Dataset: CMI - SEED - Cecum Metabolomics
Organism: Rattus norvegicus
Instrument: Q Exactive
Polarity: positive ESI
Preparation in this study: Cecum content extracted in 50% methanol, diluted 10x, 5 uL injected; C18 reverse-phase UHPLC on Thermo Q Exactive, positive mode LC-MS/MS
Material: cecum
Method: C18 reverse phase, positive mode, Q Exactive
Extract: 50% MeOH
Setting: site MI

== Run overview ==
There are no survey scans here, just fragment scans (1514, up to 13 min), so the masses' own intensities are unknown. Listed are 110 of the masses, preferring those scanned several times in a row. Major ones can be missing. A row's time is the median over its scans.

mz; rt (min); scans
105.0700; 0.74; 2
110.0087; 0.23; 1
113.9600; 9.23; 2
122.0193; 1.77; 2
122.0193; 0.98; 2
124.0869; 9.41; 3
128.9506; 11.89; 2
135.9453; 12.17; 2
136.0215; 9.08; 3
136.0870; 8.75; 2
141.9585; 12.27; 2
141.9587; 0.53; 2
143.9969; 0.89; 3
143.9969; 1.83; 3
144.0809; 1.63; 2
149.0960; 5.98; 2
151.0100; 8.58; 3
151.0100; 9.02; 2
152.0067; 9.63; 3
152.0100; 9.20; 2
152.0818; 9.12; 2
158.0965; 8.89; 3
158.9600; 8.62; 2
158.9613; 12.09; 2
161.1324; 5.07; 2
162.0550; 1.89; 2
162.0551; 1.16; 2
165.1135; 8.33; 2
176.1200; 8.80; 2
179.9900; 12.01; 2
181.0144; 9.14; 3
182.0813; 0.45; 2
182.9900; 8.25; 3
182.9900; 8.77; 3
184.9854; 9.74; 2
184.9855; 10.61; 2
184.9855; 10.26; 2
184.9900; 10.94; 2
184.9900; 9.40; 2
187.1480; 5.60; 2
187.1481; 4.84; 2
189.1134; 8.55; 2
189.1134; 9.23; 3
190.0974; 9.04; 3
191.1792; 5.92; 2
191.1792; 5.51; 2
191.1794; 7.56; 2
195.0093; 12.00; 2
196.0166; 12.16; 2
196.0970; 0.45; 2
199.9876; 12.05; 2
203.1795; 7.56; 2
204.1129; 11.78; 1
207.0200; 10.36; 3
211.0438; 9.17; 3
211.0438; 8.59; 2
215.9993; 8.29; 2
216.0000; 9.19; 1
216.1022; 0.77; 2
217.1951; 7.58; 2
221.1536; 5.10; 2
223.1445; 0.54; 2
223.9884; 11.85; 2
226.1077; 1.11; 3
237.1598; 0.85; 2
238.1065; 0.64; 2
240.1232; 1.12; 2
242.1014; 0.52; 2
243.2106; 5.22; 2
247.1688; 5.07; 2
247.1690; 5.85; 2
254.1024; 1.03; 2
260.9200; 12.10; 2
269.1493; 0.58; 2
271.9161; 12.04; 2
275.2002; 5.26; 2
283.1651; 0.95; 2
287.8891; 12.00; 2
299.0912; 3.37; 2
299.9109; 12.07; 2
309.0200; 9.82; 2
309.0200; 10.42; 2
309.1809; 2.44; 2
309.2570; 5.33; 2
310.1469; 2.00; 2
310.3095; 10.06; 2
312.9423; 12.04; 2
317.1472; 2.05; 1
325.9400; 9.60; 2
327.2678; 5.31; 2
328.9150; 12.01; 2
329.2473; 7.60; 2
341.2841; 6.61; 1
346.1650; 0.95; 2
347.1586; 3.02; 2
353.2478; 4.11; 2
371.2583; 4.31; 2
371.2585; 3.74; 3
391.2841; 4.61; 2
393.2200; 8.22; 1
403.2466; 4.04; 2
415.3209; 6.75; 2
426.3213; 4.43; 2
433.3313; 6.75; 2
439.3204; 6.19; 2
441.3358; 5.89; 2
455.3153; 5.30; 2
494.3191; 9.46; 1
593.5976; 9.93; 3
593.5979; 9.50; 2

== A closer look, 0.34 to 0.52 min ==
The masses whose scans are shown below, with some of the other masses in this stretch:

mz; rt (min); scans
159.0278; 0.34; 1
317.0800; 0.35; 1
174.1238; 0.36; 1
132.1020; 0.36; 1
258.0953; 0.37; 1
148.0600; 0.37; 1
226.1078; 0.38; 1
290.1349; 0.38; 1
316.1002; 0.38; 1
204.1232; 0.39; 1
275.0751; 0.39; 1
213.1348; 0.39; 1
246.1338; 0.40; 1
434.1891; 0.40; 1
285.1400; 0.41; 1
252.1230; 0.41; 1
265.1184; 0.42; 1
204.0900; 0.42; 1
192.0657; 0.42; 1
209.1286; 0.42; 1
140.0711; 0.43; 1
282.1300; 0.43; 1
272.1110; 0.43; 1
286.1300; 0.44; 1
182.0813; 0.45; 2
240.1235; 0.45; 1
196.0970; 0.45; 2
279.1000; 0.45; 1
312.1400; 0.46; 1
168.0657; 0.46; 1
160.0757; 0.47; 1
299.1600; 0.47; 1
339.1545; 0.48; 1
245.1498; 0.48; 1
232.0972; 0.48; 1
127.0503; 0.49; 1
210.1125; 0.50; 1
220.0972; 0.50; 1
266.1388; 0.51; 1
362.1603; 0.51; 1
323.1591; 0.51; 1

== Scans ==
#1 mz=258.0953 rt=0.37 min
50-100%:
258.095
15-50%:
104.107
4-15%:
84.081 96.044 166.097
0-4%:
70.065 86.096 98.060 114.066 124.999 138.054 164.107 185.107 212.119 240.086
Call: Small ions: 166.097 C8H12N3O+, 114.066 C4H8N3O+, 104.107 C5H14NO+, 98.060 C5H8NO+, 96.044 C5H6NO+, 86.096 C5H12N+, 84.081 C5H10N+, 70.065 C4H8N+. Commonly read as 104.107 (choline), though other structures fit. Tentative formulas, best first: C15H16NOS+, score 0.33.

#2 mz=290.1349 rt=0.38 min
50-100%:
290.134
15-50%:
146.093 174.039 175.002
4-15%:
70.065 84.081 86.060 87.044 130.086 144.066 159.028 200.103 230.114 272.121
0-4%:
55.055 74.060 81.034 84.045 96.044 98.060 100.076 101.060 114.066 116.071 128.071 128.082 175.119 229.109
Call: Tentative composition C11H20N3O6+. This scan alone may not settle the call.
Peaks: 290.134 C11H20N3O6+ (precursor) | 230.114 C9H16N3O4+ (C2H4O2 lost) | 200.103 C8H14N3O3+ (C3H6O3 lost) | 174.039 C6H8NO5+ (C5H12N2O lost) | 159.028 C6H7O5+ (C5H13N3O lost) | 146.093 C5H12N3O2+ (C6H8O4 lost) | 144.066 C6H10NO3+ (C5H10N2O3 lost) | 130.086 C6H12NO2+ (C5H8N2O4 lost) | 128.082 C5H10N3O+ (C6H10O5 lost) | 128.071 C6H10NO2+ (C5H10N2O4 lost) | 116.071 C5H10NO2+ (C6H10N2O4 lost) | 114.066 C4H8N3O+ (C7H12O5 lost) | 101.060 C5H9O2+ (C6H11N3O4 lost) | 100.076 C5H10NO+ (C6H10N2O5 lost) | 98.060 C5H8NO+ (C6H12N2O5 lost) | 96.044 C5H6NO+ (C6H14N2O5 lost) | 87.044 C4H7O2+ | 86.060 C4H8NO+ | 84.081 C5H10N+ | 84.045 C4H6NO+ | 81.034 C5H5O+ | 74.060 C3H8NO+ | 70.065 C4H8N+ | 55.055 C4H7+

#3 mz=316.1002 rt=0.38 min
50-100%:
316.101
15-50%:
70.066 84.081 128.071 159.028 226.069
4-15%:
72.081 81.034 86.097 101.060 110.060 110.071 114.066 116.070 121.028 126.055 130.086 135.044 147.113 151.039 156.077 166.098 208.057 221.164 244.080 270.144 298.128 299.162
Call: Tentatively N-Acetylmuramic Acid, CC(=O)NC1C(O)OC(CO)C(O)C1OC(C)C(=O)O or a related isomer (C11H19NO8, [M+Na]+). This scan alone may not settle the call.
Structure candidates for C11H19NO8 [M+Na]+, most likely first: N-Acetylmuramic Acid, CC(=O)NC1C(O)OC(CO)C(O)C1OC(C)C(=O)O: 0.45 | none of these: 0.55
Peaks: 316.101 C11H19NNaO8+ (precursor) | 244.080 C8H15NNaO6+ (C3H4O2 lost) | 226.069 C8H13NNaO5+ (C3H6O3 lost) | 208.057 C8H11NNaO4+ (C3H8O4 lost) | 151.039 C8H7O3+ | 135.044 C8H7O2+ | 130.086 C6H12NO2+ (C5H7NaO6 lost) | 128.071 C6H10NO2+ (C5H9NaO6 lost) | 126.055 C6H8NO2+ (C5H11NaO6 lost) | 121.028 C7H5O2+ | 116.070 C5H10NO2+ | 110.060 C6H8NO+ | 101.060 C5H9O2+ | 86.097 C5H12N+ | 84.081 C5H10N+ | 81.034 C5H5O+ | 72.081 C4H10N+ | 70.066 C4H8N+

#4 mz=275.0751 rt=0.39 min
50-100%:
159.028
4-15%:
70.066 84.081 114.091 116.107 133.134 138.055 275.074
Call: [M+Na]+ of C10H12N4O4; best candidate, uncertain: Deoxyinosine, O=c1[nH]cnc2c1ncn2C1CC(O)C(CO)O1.
Structure candidates for C10H12N4O4 [M+Na]+, most likely first: Deoxyinosine, O=c1[nH]cnc2c1ncn2C1CC(O)C(CO)O1: 0.58 | none of these: 0.42
Peaks: 275.074 C10H12N4NaO4+ (precursor) | 159.028 C5H4N4NaO+ (C5H8O3 lost) | 138.055 C7H8NO2+ (C3H4N3NaO2 lost) | 84.081 C5H10N+ (C5H2N3NaO4 lost) | 70.066 C4H8N+

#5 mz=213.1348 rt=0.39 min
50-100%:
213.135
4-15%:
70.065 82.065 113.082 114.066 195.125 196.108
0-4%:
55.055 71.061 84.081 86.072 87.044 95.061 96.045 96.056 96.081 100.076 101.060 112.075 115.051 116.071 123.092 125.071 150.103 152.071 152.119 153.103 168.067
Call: Ion formula C9H17N4O2+; adduct and structure open.
Peaks: 213.135 C9H17N4O2+ (precursor) | 196.108 C9H14N3O2+ (NH3 lost) | 153.103 C8H13N2O+ (CH4N2O lost) | 152.119 C8H14N3+ (CH3NO2 lost) | 152.071 C8H10NO2+ (CH7N3 lost) | 150.103 C8H12N3+ (CH5NO2 lost) | 125.071 C6H9N2O+ (C3H8N2O lost) | 123.092 C7H11N2+ (C2H6N2O2 lost) | 115.051 C4H7N2O2+ (C5H10N2 lost) | 114.066 C4H8N3O+ (C5H9NO lost) | 113.082 C4H9N4+ (C5H8O2 lost) | 112.075 C6H10NO+ (C3H7N3O lost) | 101.060 C5H9O2+ (C4H8N4 lost) | 100.076 C5H10NO+ (C4H7N3O lost) | 96.081 C6H10N+ (C3H7N3O2 lost) | 96.056 C4H6N3+ (C5H11NO2 lost) | 96.045 C5H6NO+ (C4H11N3O lost) | 95.061 C5H7N2+ (C4H10N2O2 lost) | 87.044 C4H7O2+ (C5H10N4 lost) | 86.072 C3H8N3+ (C6H9NO2 lost) | 84.081 C5H10N+ (C4H7N3O2 lost) | 82.065 C5H8N+ (C4H9N3O2 lost) | 71.061 C3H7N2+ (C6H10N2O2 lost) | 70.065 C4H8N+ (C5H9N3O2 lost) | 55.055 C4H7+ (C5H10N4O2 lost)

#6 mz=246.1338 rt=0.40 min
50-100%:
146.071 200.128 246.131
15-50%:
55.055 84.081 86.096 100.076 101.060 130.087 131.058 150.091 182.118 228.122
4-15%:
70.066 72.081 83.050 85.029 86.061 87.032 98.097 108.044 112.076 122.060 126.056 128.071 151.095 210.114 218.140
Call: Mass differences fit H2O to 228.122, CH2O2 to 200.128, CH2O2 + H2O to 182.118, C6H10O4 to 100.076. Small ions: 146.071 C8H8N3+, 130.087 C6H12NO2+, 128.071 C6H10NO2+, 126.056 C6H8NO2+, 112.076 C6H10NO+, 101.060 C5H9O2+, 100.076 C5H10NO+, 98.097 C6H12N+, 86.096 C5H12N+, 85.029 C4H5O2+, 84.081 C5H10N+, 83.050 C5H7O+, 72.081 C4H10N+, 70.066 C4H8N+, 55.055 C4H7+. Commonly read as 86.096 (leucine or isoleucine immonium), 84.081 (lysine or pipecolate immonium), though other structures fit.

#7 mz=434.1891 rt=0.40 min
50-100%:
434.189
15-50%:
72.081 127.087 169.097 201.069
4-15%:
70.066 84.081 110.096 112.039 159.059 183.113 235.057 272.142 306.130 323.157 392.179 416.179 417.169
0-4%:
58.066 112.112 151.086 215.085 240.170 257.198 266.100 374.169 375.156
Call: Ion C17H32N5O4S2+, likely [M+H]+ of C17H31N5O4S2; structure open. Class: Carboxylic acids and derivatives.
Peaks: 434.189 C17H32N5O4S2+ (precursor) | 416.179 C17H30N5O3S2+ (H2O lost) | 392.179 C15H30N5O3S2+ (C2H2O lost) | 374.169 C15H28N5O2S2+ (C2H4O2 lost) | 323.157 C12H27N4O2S2+ (C5H5NO2 lost) | 306.130 C12H24N3O2S2+ (C5H8N2O2 lost) | 272.142 C12H22N3O2S+ (C5H10N2O2S lost) | 266.100 C9H20N3O2S2+ (C8H12N2O2 lost) | 257.198 C12H25N4O2+ (C5H7NO2S2 lost) | 240.170 C12H22N3O2+ (C5H10N2O2S2 lost) | 183.113 C9H15N2O2+ | 169.097 C8H13N2O2+ | 159.059 C6H11N2OS+ | 151.086 C8H11N2O+ | 127.087 C6H11N2O+ | 112.112 C7H14N+ | 112.039 C5H6NO2+ | 110.096 C7H12N+ | 84.081 C5H10N+ | 72.081 C4H10N+ | 70.066 C4H8N+ | 58.066 C3H8N+

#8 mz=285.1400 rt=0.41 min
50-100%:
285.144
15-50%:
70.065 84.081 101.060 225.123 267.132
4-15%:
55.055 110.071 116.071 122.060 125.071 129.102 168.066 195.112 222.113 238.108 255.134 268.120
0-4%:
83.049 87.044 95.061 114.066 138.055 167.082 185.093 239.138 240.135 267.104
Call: Small ions: 167.082 C8H11N2O2+, 138.055 C7H8NO2+, 129.102 C6H13N2O+, 122.060 C7H8NO+, 116.071 C5H10NO2+, 110.071 C5H8N3+, 95.061 C5H7N2+, 87.044 C4H7O2+, 84.081 C5H10N+, 83.049 C5H7O+, 70.065 C4H8N+, 55.055 C4H7+. Commonly read as 110.071 (histidine immonium), 84.081 (lysine or pipecolate immonium), 70.065 (proline immonium), though other structures fit.

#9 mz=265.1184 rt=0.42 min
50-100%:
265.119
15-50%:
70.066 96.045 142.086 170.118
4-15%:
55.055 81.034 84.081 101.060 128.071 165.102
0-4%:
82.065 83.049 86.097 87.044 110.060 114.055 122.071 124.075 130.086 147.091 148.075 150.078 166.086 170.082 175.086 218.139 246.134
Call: Ion formula C13H17N2O4+; adduct and structure open.
Peaks: 265.119 C13H17N2O4+ (precursor) | 175.086 C10H11N2O+ (C3H6O3 lost) | 170.082 C8H12NO3+ (C5H5NO lost) | 166.086 C9H12NO2+ (C4H5NO2 lost) | 165.102 C9H13N2O+ (C4H4O3 lost) | 148.075 C9H10NO+ (C4H7NO3 lost) | 147.091 C9H11N2+ (C4H6O4 lost) | 142.086 C7H12NO2+ (C6H5NO2 lost) | 130.086 C6H12NO2+ (C7H5NO2 lost) | 128.071 C6H10NO2+ (C7H7NO2 lost) | 124.075 C7H10NO+ (C6H7NO3 lost) | 114.055 C5H8NO2+ (C8H9NO2 lost) | 110.060 C6H8NO+ (C7H9NO3 lost) | 101.060 C5H9O2+ (C8H8N2O2 lost) | 96.045 C5H6NO+ (C8H11NO3 lost) | 87.044 C4H7O2+ (C9H10N2O2 lost) | 86.097 C5H12N+ (C8H5NO4 lost) | 84.081 C5H10N+ (C8H7NO4 lost) | 83.049 C5H7O+ (C8H10N2O3 lost) | 82.065 C5H8N+ (C8H9NO4 lost) | 81.034 C5H5O+ (C8H12N2O3 lost) | 70.066 C4H8N+ (C9H9NO4 lost) | 55.055 C4H7+

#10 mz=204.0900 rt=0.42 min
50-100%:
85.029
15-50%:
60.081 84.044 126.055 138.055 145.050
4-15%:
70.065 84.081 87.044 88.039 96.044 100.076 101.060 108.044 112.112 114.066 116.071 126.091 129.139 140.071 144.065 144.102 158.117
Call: Small ions: 138.055 C7H8NO2+, 126.091 C7H12NO+, 114.066 C4H8N3O+, 112.112 C7H14N+, 100.076 C5H10NO+, 96.044 C5H6NO+, 84.081 C5H10N+, 84.044 C4H6NO+, 70.065 C4H8N+, 60.081 C3H10N+. Commonly read as 84.044 (glutamate or glutamine fragment), though other structures fit.

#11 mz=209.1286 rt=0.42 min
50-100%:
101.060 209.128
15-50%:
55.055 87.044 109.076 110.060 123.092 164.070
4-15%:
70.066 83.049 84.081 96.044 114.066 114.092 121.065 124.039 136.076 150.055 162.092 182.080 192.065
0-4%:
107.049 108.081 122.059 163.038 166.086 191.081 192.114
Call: Tentative composition C11H17N2O2+.
Peaks: 209.128 C11H17N2O2+ (precursor) | 166.086 C9H12NO2+ (C2H5N lost) | 164.070 C9H10NO2+ (C2H7N lost) | 162.092 C10H12NO+ (CH5NO lost) | 150.055 C8H8NO2+ (C3H9N lost) | 136.076 C8H10NO+ (C3H7NO lost) | 124.039 C6H6NO2+ (C5H11N lost) | 123.092 C7H11N2+ (C4H6O2 lost) | 122.059 C7H8NO+ (C4H9NO lost) | 121.065 C8H9O+ (C3H8N2O lost) | 114.092 C6H12NO+ (C5H5NO lost) | 110.060 C6H8NO+ (C5H9NO lost) | 109.076 C6H9N2+ (C5H8O2 lost) | 108.081 C7H10N+ (C4H7NO2 lost) | 107.049 C7H7O+ (C4H10N2O lost) | 101.060 C5H9O2+ (C6H8N2 lost) | 96.044 C5H6NO+ (C6H11NO lost) | 87.044 C4H7O2+ (C7H10N2 lost) | 84.081 C5H10N+ (C6H7NO2 lost) | 83.049 C5H7O+ (C6H10N2O lost) | 70.066 C4H8N+ (C7H9NO2 lost) | 55.055 C4H7+ (C7H10N2O2 lost)

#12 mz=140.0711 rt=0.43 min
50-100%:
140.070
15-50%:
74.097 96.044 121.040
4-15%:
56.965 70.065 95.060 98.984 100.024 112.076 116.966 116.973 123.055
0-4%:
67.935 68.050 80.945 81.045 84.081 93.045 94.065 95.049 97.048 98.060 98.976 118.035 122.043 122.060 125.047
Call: Mass differences fit H2O to 122.060, CO to 112.076. Small ions: 122.060 C7H8NO+, 112.076 C6H10NO+, 98.060 C5H8NO+, 96.044 C5H6NO+, 95.060 C5H7N2+, 95.049 C6H7O+, 94.065 C6H8N+, 93.045 C5H5N2+, 84.081 C5H10N+, 81.045 C4H5N2+, 74.097 C4H12N+, 70.065 C4H8N+. Commonly read as 70.065 (proline immonium), though other structures fit.

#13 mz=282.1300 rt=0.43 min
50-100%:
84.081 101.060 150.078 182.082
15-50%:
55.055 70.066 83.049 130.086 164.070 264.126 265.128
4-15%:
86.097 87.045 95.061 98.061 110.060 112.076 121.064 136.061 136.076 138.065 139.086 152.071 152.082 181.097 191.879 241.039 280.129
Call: Small ions: 150.078 C6H8N5+, 130.086 C6H12NO2+, 112.076 C6H10NO+, 110.060 C6H8NO+, 101.060 C5H9O2+, 98.061 C5H8NO+, 87.045 C4H7O2+, 86.097 C5H12N+, 84.081 C5H10N+, 83.049 C5H7O+, 70.066 C4H8N+, 55.055 C4H7+. Commonly read as 84.081 (lysine or pipecolate immonium), 70.066 (proline immonium), though other structures fit.

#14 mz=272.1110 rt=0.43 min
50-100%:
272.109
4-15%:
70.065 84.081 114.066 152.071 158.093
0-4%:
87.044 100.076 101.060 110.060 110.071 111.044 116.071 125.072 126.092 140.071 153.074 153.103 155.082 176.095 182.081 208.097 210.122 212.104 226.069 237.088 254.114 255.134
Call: Tentative composition C10H19NNaO6+. This ion alone may not settle the call.
Peaks: 272.109 C10H19NNaO6+ (precursor) | 226.069 C8H13NNaO5+ (C2H6O lost) | 182.081 C9H12NO3+ | 152.071 C8H10NO2+ | 140.071 C7H10NO2+ | 126.092 C7H12NO+ (C3H7NaO5 lost) | 111.044 C6H7O2+ | 110.060 C6H8NO+ | 101.060 C5H9O2+ (C5H10NNaO4 lost) | 100.076 C5H10NO+ (C5H9NaO5 lost) | 87.044 C4H7O2+ (C6H12NNaO4 lost) | 84.081 C5H10N+ (C5H9NaO6 lost) | 70.065 C4H8N+

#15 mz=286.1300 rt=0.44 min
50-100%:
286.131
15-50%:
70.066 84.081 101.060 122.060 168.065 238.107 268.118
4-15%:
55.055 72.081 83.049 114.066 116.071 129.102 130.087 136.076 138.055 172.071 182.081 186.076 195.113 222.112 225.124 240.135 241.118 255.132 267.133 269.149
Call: Small ions: 138.055 C7H8NO2+, 136.076 C8H10NO+, 130.087 C6H12NO2+, 122.060 C7H8NO+, 116.071 C5H10NO2+, 114.066 C4H8N3O+, 101.060 C5H9O2+, 84.081 C5H10N+, 83.049 C5H7O+, 72.081 C4H10N+, 70.066 C4H8N+, 55.055 C4H7+. Commonly read as 84.081 (lysine or pipecolate immonium), 70.066 (proline immonium), though other structures fit. Tentative formulas, best first: C14H16N5O2+, score 0.42.

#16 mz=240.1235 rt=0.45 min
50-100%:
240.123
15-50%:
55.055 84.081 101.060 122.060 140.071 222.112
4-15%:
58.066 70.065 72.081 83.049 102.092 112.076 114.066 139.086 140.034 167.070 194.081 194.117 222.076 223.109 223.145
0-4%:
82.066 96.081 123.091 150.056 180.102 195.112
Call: Ion C12H18NO4+, likely [M+H]+ of C12H17NO4; structure open. This scan alone may not settle the call.
Peaks: 240.123 C12H18NO4+ (precursor) | 222.112 C12H16NO3+ (H2O lost) | 194.117 C11H16NO2+ (CH2O2 lost) | 194.081 C10H12NO3+ (C2H6O lost) | 180.102 C10H14NO2+ (C2H4O2 lost) | 167.070 C9H11O3+ (C3H7NO lost) | 150.056 C8H8NO2+ (C4H10O2 lost) | 140.071 C7H10NO2+ (C5H8O2 lost) | 140.034 C6H6NO3+ (C6H12O lost) | 122.060 C7H8NO+ (C5H10O3 lost) | 112.076 C6H10NO+ (C6H8O3 lost) | 102.092 C5H12NO+ (C7H6O3 lost) | 101.060 C5H9O2+ (C7H9NO2 lost) | 96.081 C6H10N+ (C6H8O4 lost) | 84.081 C5H10N+ (C7H8O4 lost) | 83.049 C5H7O+ (C7H11NO3 lost) | 82.066 C5H8N+ (C7H10O4 lost) | 72.081 C4H10N+ (C8H8O4 lost) | 70.065 C4H8N+ (C8H10O4 lost) | 58.066 C3H8N+ (C9H10O4 lost) | 55.055 C4H7+ (C8H11NO4 lost)

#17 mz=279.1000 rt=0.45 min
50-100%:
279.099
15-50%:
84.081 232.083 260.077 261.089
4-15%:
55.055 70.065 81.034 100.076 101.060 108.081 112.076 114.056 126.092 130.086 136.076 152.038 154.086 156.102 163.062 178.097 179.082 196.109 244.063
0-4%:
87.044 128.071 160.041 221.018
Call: Mass differences fit H2O to 261.089, H2O + NH3 to 244.063. Small ions: 156.102 C8H14NO2+, 136.076 C8H10NO+, 130.086 C6H12NO2+, 128.071 C6H10NO2+, 114.056 C5H8NO2+, 112.076 C6H10NO+, 108.081 C7H10N+, 101.060 C5H9O2+, 100.076 C5H10NO+, 87.044 C4H7O2+, 84.081 C5H10N+, 81.034 C5H5O+, 70.065 C4H8N+, 55.055 C4H7+. Commonly read as 136.076 (tyrosine immonium), 84.081 (lysine or pipecolate immonium), 70.065 (proline immonium), though other structures fit.

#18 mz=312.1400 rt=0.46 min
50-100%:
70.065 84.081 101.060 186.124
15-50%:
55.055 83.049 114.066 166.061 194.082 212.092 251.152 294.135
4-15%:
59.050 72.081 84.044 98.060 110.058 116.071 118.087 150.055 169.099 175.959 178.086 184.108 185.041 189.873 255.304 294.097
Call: Small ions: 118.087 C5H12NO2+, 116.071 C5H10NO2+, 114.066 C4H8N3O+, 101.060 C5H9O2+, 98.060 C5H8NO+, 84.081 C5H10N+, 84.044 C4H6NO+, 83.049 C5H7O+, 72.081 C4H10N+, 70.065 C4H8N+, 59.050 C3H7O+, 55.055 C4H7+. Commonly read as 84.081 (lysine or pipecolate immonium), 70.065 (proline immonium), though other structures fit. Tentative formulas, best first: C10H22N3O8+, score 0.26.

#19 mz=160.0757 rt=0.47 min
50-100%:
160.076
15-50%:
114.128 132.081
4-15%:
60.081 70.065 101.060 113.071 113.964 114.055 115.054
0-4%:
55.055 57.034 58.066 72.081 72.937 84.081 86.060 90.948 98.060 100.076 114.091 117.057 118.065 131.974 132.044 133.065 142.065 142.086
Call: Ion C10H10NO+, likely [M+H]+ of C10H9NO; structure open.

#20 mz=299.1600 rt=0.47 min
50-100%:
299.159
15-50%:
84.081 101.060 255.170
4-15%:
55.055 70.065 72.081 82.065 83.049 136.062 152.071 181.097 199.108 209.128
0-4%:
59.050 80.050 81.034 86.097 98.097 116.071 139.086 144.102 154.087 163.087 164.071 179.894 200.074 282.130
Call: Tentative composition C14H23N2O5+. Class: Carboxylic acids and derivatives.
Peaks: 299.159 C14H23N2O5+ (precursor) | 255.170 C13H23N2O3+ (CO2 lost) | 209.128 C11H17N2O2+ (C3H6O3 lost) | 199.108 C9H15N2O3+ (C5H8O2 lost) | 181.097 C9H13N2O2+ (C5H10O3 lost) | 164.071 C9H10NO2+ (C5H13NO3 lost) | 163.087 C9H11N2O+ (C5H12O4 lost) | 154.087 C8H12NO2+ (C6H11NO3 lost) | 152.071 C8H10NO2+ (C6H13NO3 lost) | 144.102 C7H14NO2+ (C7H9NO3 lost) | 139.086 C7H11N2O+ (C7H12O4 lost) | 116.071 C5H10NO2+ (C9H13NO3 lost) | 101.060 C5H9O2+ (C9H14N2O3 lost) | 98.097 C6H12N+ | 86.097 C5H12N+ | 84.081 C5H10N+ | 83.049 C5H7O+ | 82.065 C5H8N+ | 81.034 C5H5O+ | 80.050 C5H6N+ | 72.081 C4H10N+ | 70.065 C4H8N+ | 59.050 C3H7O+ | 55.055 C4H7+

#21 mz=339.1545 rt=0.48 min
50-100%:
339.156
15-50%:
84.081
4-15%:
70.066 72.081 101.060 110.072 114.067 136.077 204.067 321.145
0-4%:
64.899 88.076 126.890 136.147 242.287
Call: Ion C16H23N2O6+, likely [M+H]+ of C16H22N2O6; structure open. This scan alone may not settle the call.
Peaks: 339.156 C16H23N2O6+ (precursor) | 321.145 C16H21N2O5+ (H2O lost) | 101.060 C5H9O2+ | 88.076 C4H10NO+ | 84.081 C5H10N+ | 72.081 C4H10N+ | 70.066 C4H8N+

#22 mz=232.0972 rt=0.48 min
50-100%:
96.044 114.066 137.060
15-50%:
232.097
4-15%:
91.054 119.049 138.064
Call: Tentative composition C13H14NO3+.
Structure candidates for C13H14NO3 [M]+, most likely first: Oc1ccc[n+](CCc2ccc(O)c(O)c2)c1 (in silico): 0.18 | none of these: 0.82
Peaks: 232.097 C13H14NO3+ (precursor) | 137.060 C8H9O2+ (C5H5NO lost) | 119.049 C8H7O+ (C5H7NO2 lost) | 96.044 C5H6NO+ (C8H8O2 lost) | 91.054 C7H7+ (C6H7NO3 lost)

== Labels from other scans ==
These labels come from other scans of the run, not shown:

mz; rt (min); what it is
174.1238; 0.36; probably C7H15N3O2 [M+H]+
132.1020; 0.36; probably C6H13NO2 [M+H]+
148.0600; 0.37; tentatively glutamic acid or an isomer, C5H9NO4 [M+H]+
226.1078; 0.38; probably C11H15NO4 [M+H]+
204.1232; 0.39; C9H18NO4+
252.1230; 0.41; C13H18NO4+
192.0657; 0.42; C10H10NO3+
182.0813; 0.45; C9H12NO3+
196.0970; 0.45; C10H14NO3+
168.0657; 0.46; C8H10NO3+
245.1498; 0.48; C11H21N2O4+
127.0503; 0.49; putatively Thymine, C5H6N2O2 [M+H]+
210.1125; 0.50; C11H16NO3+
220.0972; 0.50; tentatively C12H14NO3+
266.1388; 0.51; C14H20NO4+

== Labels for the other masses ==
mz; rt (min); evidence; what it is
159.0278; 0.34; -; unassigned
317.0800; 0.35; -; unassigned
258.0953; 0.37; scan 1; unassigned
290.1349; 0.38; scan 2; tentatively C11H20N3O6+
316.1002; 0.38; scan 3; tentatively N-Acetylmuramic Acid or an isomer, C11H19NO8 [M+Na]+
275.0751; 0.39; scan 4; tentatively Deoxyinosine, C10H12N4O4 [M+Na]+
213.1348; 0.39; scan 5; C9H17N4O2+
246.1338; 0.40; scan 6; unassigned
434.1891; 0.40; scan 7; probably C17H31N5O4S2 [M+H]+
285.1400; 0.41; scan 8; unassigned
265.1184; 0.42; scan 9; C13H17N2O4+
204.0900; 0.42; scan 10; unassigned
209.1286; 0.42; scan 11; tentatively C11H17N2O2+
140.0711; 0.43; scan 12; unassigned
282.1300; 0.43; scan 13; unassigned
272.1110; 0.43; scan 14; tentatively C10H19NNaO6+
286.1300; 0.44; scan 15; unassigned
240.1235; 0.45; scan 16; probably C12H17NO4 [M+H]+
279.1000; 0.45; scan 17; unassigned
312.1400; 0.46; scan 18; unassigned
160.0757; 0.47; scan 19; probably C10H9NO [M+H]+
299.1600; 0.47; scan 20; tentatively C14H23N2O5+
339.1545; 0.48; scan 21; probably C16H22N2O6 [M+H]+
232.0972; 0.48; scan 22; tentatively C13H14NO3+
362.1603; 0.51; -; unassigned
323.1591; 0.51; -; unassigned